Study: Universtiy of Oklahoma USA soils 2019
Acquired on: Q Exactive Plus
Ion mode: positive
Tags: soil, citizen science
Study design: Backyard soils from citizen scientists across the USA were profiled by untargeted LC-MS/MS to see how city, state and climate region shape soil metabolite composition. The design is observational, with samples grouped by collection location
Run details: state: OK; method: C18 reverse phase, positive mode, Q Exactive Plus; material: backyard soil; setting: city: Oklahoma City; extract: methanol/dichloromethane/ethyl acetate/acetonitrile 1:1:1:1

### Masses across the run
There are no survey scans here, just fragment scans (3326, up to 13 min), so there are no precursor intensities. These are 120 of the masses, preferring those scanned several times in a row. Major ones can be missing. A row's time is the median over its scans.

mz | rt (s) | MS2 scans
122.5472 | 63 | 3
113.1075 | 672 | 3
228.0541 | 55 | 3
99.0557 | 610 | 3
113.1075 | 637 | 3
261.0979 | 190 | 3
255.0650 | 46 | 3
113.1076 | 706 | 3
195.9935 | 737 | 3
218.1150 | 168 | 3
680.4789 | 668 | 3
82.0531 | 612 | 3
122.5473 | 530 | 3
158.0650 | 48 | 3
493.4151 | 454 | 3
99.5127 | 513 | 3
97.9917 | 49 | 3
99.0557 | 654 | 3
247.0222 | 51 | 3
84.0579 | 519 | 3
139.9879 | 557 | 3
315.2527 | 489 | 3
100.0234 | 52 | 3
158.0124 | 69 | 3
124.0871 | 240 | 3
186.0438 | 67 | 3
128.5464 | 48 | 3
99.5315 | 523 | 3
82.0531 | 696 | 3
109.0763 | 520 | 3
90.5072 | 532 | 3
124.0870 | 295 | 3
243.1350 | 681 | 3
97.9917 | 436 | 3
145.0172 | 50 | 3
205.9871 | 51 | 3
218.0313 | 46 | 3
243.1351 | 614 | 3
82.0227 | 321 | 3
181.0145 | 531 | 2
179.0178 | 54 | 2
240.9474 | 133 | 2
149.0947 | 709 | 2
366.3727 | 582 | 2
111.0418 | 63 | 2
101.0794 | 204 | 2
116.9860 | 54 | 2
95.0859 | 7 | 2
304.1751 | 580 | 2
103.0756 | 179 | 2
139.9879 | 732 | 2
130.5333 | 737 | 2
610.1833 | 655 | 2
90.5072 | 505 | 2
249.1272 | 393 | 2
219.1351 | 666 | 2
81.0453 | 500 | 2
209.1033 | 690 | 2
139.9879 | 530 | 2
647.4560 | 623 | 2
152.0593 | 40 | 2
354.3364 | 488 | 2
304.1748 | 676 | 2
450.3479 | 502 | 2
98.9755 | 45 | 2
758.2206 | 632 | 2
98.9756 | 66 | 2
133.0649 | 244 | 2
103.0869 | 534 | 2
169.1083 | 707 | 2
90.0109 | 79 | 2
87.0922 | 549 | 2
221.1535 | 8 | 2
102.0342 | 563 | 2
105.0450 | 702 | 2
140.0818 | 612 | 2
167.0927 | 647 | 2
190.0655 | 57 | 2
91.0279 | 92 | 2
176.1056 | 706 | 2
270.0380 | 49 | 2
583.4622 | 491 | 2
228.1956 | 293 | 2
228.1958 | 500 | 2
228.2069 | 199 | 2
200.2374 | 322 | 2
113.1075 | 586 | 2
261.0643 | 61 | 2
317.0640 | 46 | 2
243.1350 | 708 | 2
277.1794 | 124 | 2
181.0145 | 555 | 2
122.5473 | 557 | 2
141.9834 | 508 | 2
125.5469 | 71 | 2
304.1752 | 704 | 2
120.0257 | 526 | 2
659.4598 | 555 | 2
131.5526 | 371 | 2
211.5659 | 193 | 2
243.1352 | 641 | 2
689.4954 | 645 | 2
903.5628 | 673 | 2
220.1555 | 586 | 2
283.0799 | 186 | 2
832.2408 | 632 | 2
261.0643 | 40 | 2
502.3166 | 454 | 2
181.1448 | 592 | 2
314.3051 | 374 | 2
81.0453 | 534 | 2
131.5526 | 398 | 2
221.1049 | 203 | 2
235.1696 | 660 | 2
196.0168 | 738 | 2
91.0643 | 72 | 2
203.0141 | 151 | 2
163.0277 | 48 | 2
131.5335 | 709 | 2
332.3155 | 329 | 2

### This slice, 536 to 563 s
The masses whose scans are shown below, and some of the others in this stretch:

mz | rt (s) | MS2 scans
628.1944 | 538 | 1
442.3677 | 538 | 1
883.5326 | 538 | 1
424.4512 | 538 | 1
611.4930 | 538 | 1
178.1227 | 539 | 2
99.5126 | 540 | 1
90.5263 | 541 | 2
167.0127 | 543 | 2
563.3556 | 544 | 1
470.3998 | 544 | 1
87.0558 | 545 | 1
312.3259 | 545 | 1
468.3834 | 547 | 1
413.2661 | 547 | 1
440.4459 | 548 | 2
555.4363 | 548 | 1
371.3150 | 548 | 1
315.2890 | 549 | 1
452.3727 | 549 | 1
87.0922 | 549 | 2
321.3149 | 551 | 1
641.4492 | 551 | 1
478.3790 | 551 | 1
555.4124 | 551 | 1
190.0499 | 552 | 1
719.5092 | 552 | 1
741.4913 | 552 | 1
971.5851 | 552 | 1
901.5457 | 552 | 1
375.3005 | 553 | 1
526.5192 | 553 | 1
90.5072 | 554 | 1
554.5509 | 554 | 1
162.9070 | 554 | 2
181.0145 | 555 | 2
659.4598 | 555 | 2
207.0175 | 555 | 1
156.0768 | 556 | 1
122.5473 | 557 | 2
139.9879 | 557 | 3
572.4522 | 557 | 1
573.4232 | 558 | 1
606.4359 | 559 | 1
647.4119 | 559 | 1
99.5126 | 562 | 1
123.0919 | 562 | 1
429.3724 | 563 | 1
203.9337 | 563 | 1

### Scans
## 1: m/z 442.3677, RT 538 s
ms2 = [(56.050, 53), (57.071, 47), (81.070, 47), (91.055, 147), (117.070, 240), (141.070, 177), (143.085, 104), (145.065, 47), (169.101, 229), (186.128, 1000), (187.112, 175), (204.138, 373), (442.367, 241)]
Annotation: Tentative composition C29H48NO2+.
Peak formulas, by exact mass: 56.050: C3H6N+; 57.071: C4H9+; 81.070: C6H9+; 91.055: C7H7+; 117.070: C9H9+; 141.070: C11H9+; 143.085: C11H11+; 145.065: C10H9O+; 169.101: C13H13+; 186.128: C13H16N+; 187.112: C13H15O+; 204.138: C13H18NO+; 442.367: C29H48NO2+ (precursor)

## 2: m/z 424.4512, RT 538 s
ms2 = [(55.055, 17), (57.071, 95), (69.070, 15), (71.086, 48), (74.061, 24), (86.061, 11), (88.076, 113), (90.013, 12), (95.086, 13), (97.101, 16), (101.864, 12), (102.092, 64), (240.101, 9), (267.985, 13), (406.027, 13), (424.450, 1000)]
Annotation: C28H58NO+; most likely C28H57NO as [M+H]+. No structure assigned. Likely class: Fatty Acyls.
Candidates for C28H57NO [M+H]+, with the chance of each: octacosanamide, CCCCCCCCCCCCCCCCCCCCCCCCCCCC(N)=O (0.41); not listed (0.59)
Peak formulas, by exact mass: 55.055: C4H7+; 57.071: C4H9+; 69.070: C5H9+; 71.086: C5H11+; 74.061: C3H8NO+; 86.061: C4H8NO+; 88.076: C4H10NO+; 95.086: C7H11+; 97.101: C7H13+; 102.092: C5H12NO+; 424.450: C28H58NO+ (precursor)

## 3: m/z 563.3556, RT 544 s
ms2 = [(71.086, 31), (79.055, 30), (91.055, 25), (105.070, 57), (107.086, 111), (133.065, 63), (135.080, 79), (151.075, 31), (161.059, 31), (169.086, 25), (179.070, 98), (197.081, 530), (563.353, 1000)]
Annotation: By mass alone: 107.086 C8H11+, 105.070 C8H9+, 79.055 C6H7+, 71.086 C5H11+. Formula candidates: C32H51O8+, score 0.18; C30H52NaO8+, score 0.14; C27H51N2O10+, score 0.11. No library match.

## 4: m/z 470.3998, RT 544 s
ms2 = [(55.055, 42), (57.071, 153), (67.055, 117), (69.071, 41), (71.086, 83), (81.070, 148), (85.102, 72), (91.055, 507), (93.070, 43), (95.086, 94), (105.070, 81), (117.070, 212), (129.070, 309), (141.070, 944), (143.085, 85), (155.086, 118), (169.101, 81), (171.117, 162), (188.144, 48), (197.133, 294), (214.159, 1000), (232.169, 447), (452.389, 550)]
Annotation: Composition C31H52NO2+; not identified further.
Peak formulas, by exact mass: 55.055: C4H7+; 57.071: C4H9+; 67.055: C5H7+; 69.071: C5H9+; 71.086: C5H11+; 81.070: C6H9+; 85.102: C6H13+; 91.055: C7H7+; 93.070: C7H9+; 95.086: C7H11+; 105.070: C8H9+; 117.070: C9H9+; 129.070: C10H9+; 141.070: C11H9+; 143.085: C11H11+; 155.086: C12H11+; 169.101: C13H13+; 171.117: C13H15+; 188.144: C13H18N+; 197.133: C15H17+; 214.159: C15H20N+; 232.169: C15H22NO+; 452.389: C31H50NO+

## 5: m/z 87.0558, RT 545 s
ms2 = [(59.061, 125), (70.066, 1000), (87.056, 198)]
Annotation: Tentative composition C3H7N2O+. The call may need more than this one scan.

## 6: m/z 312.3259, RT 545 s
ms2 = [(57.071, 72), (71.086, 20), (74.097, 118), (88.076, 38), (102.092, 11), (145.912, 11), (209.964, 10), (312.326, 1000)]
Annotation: C20H42NO+; most likely C20H41NO as [M+H]+. No structure assigned. Likely class: Fatty Acyls.
Peak formulas, by exact mass: 57.071: C4H9+; 71.086: C5H11+; 74.097: C4H12N+; 88.076: C4H10NO+; 102.092: C5H12NO+; 312.326: C20H42NO+ (precursor)

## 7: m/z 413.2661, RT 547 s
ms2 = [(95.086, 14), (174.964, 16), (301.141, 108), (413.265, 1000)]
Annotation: C24H38NaO4+; most likely C24H38O4 as [M+Na]+. No structure assigned. Likely class: Benzene and substituted derivatives.
Candidates for C24H38O4 [M+Na]+, with the chance of each: Dioctyl Phthalate, CCCCCCCCOC(=O)c1ccccc1C(=O)OCCCCCCCC (0.36); Diisooctyl phthalate, CC(C)CCCCCOC(=O)c1ccccc1C(=O)OCCCCCC(C)C (0.12); not listed (0.52)
Peak formulas, by exact mass: 95.086: C7H11+; 301.141: C16H22NaO4+; 413.265: C24H38NaO4+ (precursor)

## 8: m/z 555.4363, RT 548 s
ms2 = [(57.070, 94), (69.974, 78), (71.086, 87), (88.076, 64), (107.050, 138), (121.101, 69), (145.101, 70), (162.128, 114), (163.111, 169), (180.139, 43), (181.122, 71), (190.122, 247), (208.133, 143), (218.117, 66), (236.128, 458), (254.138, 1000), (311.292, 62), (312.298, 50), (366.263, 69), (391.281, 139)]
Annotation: By mass alone: 162.128 C11H16N+, 145.101 C11H13+, 121.101 C9H13+, 107.050 C7H7O+, 88.076 C4H10NO+, 71.086 C5H11+, 57.070 C4H9+. Formula candidates: C31H59N2O6+, score 0.47. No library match.

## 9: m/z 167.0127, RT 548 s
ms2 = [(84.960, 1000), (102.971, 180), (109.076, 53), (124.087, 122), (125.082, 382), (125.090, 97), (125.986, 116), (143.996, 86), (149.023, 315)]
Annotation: Likely inorganic or metal-containing ion. This scan alone may not settle the call.

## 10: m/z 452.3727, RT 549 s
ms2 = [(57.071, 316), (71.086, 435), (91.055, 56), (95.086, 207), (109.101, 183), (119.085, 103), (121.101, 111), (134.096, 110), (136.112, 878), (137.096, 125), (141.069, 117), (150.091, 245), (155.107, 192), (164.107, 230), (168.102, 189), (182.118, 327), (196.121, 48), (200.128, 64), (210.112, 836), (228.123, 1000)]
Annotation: Tentative composition C27H50NO4+. Likely class: Fatty Acyls.
Peak formulas, by exact mass: 57.071: C4H9+; 71.086: C5H11+; 91.055: C7H7+; 95.086: C7H11+; 109.101: C8H13+; 119.085: C9H11+; 121.101: C9H13+; 134.096: C9H12N+; 136.112: C9H14N+; 137.096: C9H13O+; 141.069: C11H9+; 150.091: C9H12NO+; 155.107: C9H15O2+; 164.107: C10H14NO+; 168.102: C9H14NO2+; 182.118: C10H16NO2+; 200.128: C10H18NO3+; 210.112: C11H16NO3+; 228.123: C11H18NO4+

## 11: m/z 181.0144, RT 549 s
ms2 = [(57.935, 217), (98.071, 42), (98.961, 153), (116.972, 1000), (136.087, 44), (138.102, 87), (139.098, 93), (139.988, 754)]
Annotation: Likely inorganic or metal-containing ion.

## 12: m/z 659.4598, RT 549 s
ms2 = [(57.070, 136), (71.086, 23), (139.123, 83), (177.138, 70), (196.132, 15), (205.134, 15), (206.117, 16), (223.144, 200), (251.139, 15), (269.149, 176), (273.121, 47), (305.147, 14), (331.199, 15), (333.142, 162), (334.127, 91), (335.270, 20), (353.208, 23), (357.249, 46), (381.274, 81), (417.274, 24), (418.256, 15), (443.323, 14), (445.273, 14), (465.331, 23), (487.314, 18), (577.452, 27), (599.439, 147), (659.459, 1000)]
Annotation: Tentative composition C36H64N2NaO7+.
Peak formulas, by exact mass: 57.070: C4H9+; 71.086: C5H11+; 139.123: C8H15N2+; 177.138: C11H17N2+; 196.132: C9H19NNaO2+; 205.134: C12H17N2O+; 206.117: C12H16NO2+; 223.144: C12H19N2O2+; 273.121: C13H18N2NaO3+; 305.147: C14H22N2NaO4+; 331.199: C17H28N2NaO3+; 333.142: C15H22N2NaO5+; 334.127: C15H21NNaO6+; 418.256: C22H37NNaO5+; 487.314: C26H44N2NaO5+; 599.439: C34H60N2NaO5+; 659.459: C36H64N2NaO7+ (precursor)

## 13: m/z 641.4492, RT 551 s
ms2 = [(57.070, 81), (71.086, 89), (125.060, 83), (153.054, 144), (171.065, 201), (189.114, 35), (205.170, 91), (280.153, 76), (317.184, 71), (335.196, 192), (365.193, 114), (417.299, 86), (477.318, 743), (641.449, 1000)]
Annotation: By mass alone: 71.086 C5H11+, 57.070 C4H9+. No formula scored well. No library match.

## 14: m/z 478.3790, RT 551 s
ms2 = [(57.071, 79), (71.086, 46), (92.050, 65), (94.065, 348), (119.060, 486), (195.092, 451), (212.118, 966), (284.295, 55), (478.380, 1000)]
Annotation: C31H48N3O+; most likely C31H47N3O as [M+H]+. No structure assigned. Likely class: Benzene and substituted derivatives.
Candidates for C31H47N3O [M+H]+, with the chance of each: CCCCCCCCCCCCCCCCCC(=O)NC(=Nc1ccccc1)Nc1ccccc1 (in silico) (0.20); not listed (0.80)
Peak formulas, by exact mass: 57.071: C4H9+; 71.086: C5H11+; 92.050: C6H6N+; 94.065: C6H8N+; 119.060: C7H7N2+; 195.092: C13H11N2+; 212.118: C13H14N3+; 284.295: C18H38NO+; 478.380: C31H48N3O+ (precursor)

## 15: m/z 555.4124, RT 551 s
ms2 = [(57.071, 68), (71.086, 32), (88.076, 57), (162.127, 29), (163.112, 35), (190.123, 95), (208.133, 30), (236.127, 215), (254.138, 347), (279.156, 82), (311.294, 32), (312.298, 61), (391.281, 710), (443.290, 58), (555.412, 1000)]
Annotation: By mass alone: 88.076 C4H10NO+, 57.071 C4H9+. Formula candidates: C29H55N4O6+, score 0.13; C27H60N2O7P+, score 0.12. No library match.

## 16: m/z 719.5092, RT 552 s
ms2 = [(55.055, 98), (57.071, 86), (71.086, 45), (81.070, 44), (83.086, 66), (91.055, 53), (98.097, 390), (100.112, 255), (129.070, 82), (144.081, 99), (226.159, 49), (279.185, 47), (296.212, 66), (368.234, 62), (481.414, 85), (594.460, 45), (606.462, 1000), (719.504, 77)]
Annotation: Tentative composition C40H72NaO9+. This ion alone may not settle the call.
Peak formulas, by exact mass: 55.055: C4H7+; 57.071: C4H9+; 71.086: C5H11+; 81.070: C6H9+; 83.086: C6H11+; 91.055: C7H7+; 129.070: C10H9+; 719.504: C40H72NaO9+ (precursor)

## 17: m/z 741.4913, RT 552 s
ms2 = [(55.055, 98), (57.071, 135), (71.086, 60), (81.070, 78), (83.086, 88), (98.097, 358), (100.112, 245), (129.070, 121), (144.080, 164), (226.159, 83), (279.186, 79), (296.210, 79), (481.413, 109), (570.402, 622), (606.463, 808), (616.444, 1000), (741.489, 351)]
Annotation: By mass alone: 144.080 C10H10N+, 129.070 C10H9+, 100.112 C6H14N+, 98.097 C6H12N+, 83.086 C6H11+, 81.070 C6H9+, 71.086 C5H11+, 57.071 C4H9+, 55.055 C4H7+. No formula scored well. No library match.

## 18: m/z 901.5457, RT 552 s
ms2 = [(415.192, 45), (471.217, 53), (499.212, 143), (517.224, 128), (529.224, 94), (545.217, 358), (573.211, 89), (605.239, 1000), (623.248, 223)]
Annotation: C55H73N4O7+; most likely C55H72N4O7 as [M+H]+. No structure assigned.
Peak formulas, by exact mass: 545.217: C33H29N4O4+; 573.211: C34H29N4O5+; 605.239: C35H33N4O6+; 623.248: C35H35N4O7+

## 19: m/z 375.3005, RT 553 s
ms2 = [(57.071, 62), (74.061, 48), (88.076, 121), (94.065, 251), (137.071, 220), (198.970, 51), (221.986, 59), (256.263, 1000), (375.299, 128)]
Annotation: C23H39N2O2+; most likely C23H38N2O2 as [M+H]+. No structure assigned.
Candidates for C23H38N2O2 [M+H]+, with the chance of each: N-[(E)-(4-hydroxyphenyl)methylideneamino]hexadecanamide, CCCCCCCCCCCCCCCC(=O)NN=Cc1ccc(O)cc1 (0.16); 4-(hexadecanoylamino)benzamide, CCCCCCCCCCCCCCCC(=O)Nc1ccc(C(N)=O)cc1 (0.15); N-[(E)-(2-hydroxyphenyl)methylideneamino]hexadecanamide, CCCCCCCCCCCCCCCC(=O)NN=Cc1ccccc1O (0.06); not listed (0.63)
Peak formulas, by exact mass: 57.071: C4H9+; 74.061: C3H8NO+; 88.076: C4H10NO+; 94.065: C6H8N+; 137.071: C7H9N2O+; 256.263: C16H34NO+; 375.299: C23H39N2O2+ (precursor)

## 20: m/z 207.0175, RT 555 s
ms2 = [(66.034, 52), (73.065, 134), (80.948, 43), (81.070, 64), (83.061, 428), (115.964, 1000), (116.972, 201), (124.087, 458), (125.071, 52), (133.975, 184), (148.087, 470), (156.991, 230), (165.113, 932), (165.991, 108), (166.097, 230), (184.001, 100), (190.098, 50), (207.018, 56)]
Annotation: By mass alone: 83.061 C4H7N2+, 66.034 C4H4N+. No formula scored well. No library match.

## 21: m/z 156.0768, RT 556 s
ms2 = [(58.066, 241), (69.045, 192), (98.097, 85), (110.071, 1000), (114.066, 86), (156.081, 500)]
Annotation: Tentatively histidine, NC(Cc1c[nH]cn1)C(=O)O (C6H9N3O2, [M+H]+).
Candidates for C6H9N3O2 [M+H]+, with the chance of each: histidine, NC(Cc1c[nH]cn1)C(=O)O (0.68); not listed (0.32)
Peak formulas, by exact mass: 58.066: C3H8N+; 69.045: C3H5N2+; 110.071: C5H8N3+; 114.066: C4H8N3O+

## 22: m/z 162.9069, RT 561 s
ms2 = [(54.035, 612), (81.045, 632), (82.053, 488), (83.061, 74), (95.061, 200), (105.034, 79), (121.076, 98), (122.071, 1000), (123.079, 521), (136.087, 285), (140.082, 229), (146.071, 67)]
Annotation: No formula scored well. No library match.

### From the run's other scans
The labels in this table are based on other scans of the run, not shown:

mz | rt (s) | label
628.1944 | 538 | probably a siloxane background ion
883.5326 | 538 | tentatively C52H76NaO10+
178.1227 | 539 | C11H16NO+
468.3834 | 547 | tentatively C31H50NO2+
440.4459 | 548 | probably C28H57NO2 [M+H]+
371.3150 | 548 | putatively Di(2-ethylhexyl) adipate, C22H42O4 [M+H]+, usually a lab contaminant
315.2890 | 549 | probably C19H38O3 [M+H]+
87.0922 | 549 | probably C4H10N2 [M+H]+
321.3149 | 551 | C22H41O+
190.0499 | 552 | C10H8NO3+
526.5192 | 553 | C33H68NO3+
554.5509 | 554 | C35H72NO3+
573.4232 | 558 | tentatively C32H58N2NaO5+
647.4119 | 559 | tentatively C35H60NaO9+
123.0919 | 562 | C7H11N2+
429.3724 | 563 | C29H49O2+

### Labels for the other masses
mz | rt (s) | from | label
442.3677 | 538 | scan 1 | tentatively C29H48NO2+
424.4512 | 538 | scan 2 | probably C28H57NO [M+H]+
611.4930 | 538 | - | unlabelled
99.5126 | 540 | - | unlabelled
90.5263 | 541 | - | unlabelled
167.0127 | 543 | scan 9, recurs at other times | probably an inorganic or metal-containing ion (perhaps background, or a peak's tail)
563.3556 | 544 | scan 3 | unlabelled
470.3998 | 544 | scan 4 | C31H52NO2+
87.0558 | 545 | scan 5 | tentatively C3H7N2O+
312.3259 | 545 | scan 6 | probably C20H41NO [M+H]+
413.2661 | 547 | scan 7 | probably C24H38O4 [M+Na]+
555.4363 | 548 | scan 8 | unlabelled
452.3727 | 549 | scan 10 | tentatively C27H50NO4+
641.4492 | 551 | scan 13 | unlabelled
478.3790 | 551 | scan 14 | probably C31H47N3O [M+H]+
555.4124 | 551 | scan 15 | unlabelled
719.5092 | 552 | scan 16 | tentatively C40H72NaO9+
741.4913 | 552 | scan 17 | unlabelled
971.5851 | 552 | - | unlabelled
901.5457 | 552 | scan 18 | probably C55H72N4O7 [M+H]+
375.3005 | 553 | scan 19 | probably C23H38N2O2 [M+H]+
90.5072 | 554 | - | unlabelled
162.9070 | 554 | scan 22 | unlabelled
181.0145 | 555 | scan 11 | probably an inorganic or metal-containing ion
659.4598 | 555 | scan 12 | tentatively C36H64N2NaO7+
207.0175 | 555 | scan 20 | unlabelled
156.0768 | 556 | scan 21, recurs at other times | tentatively histidine, C6H9N3O2 [M+H]+ (perhaps background, or a peak's tail)
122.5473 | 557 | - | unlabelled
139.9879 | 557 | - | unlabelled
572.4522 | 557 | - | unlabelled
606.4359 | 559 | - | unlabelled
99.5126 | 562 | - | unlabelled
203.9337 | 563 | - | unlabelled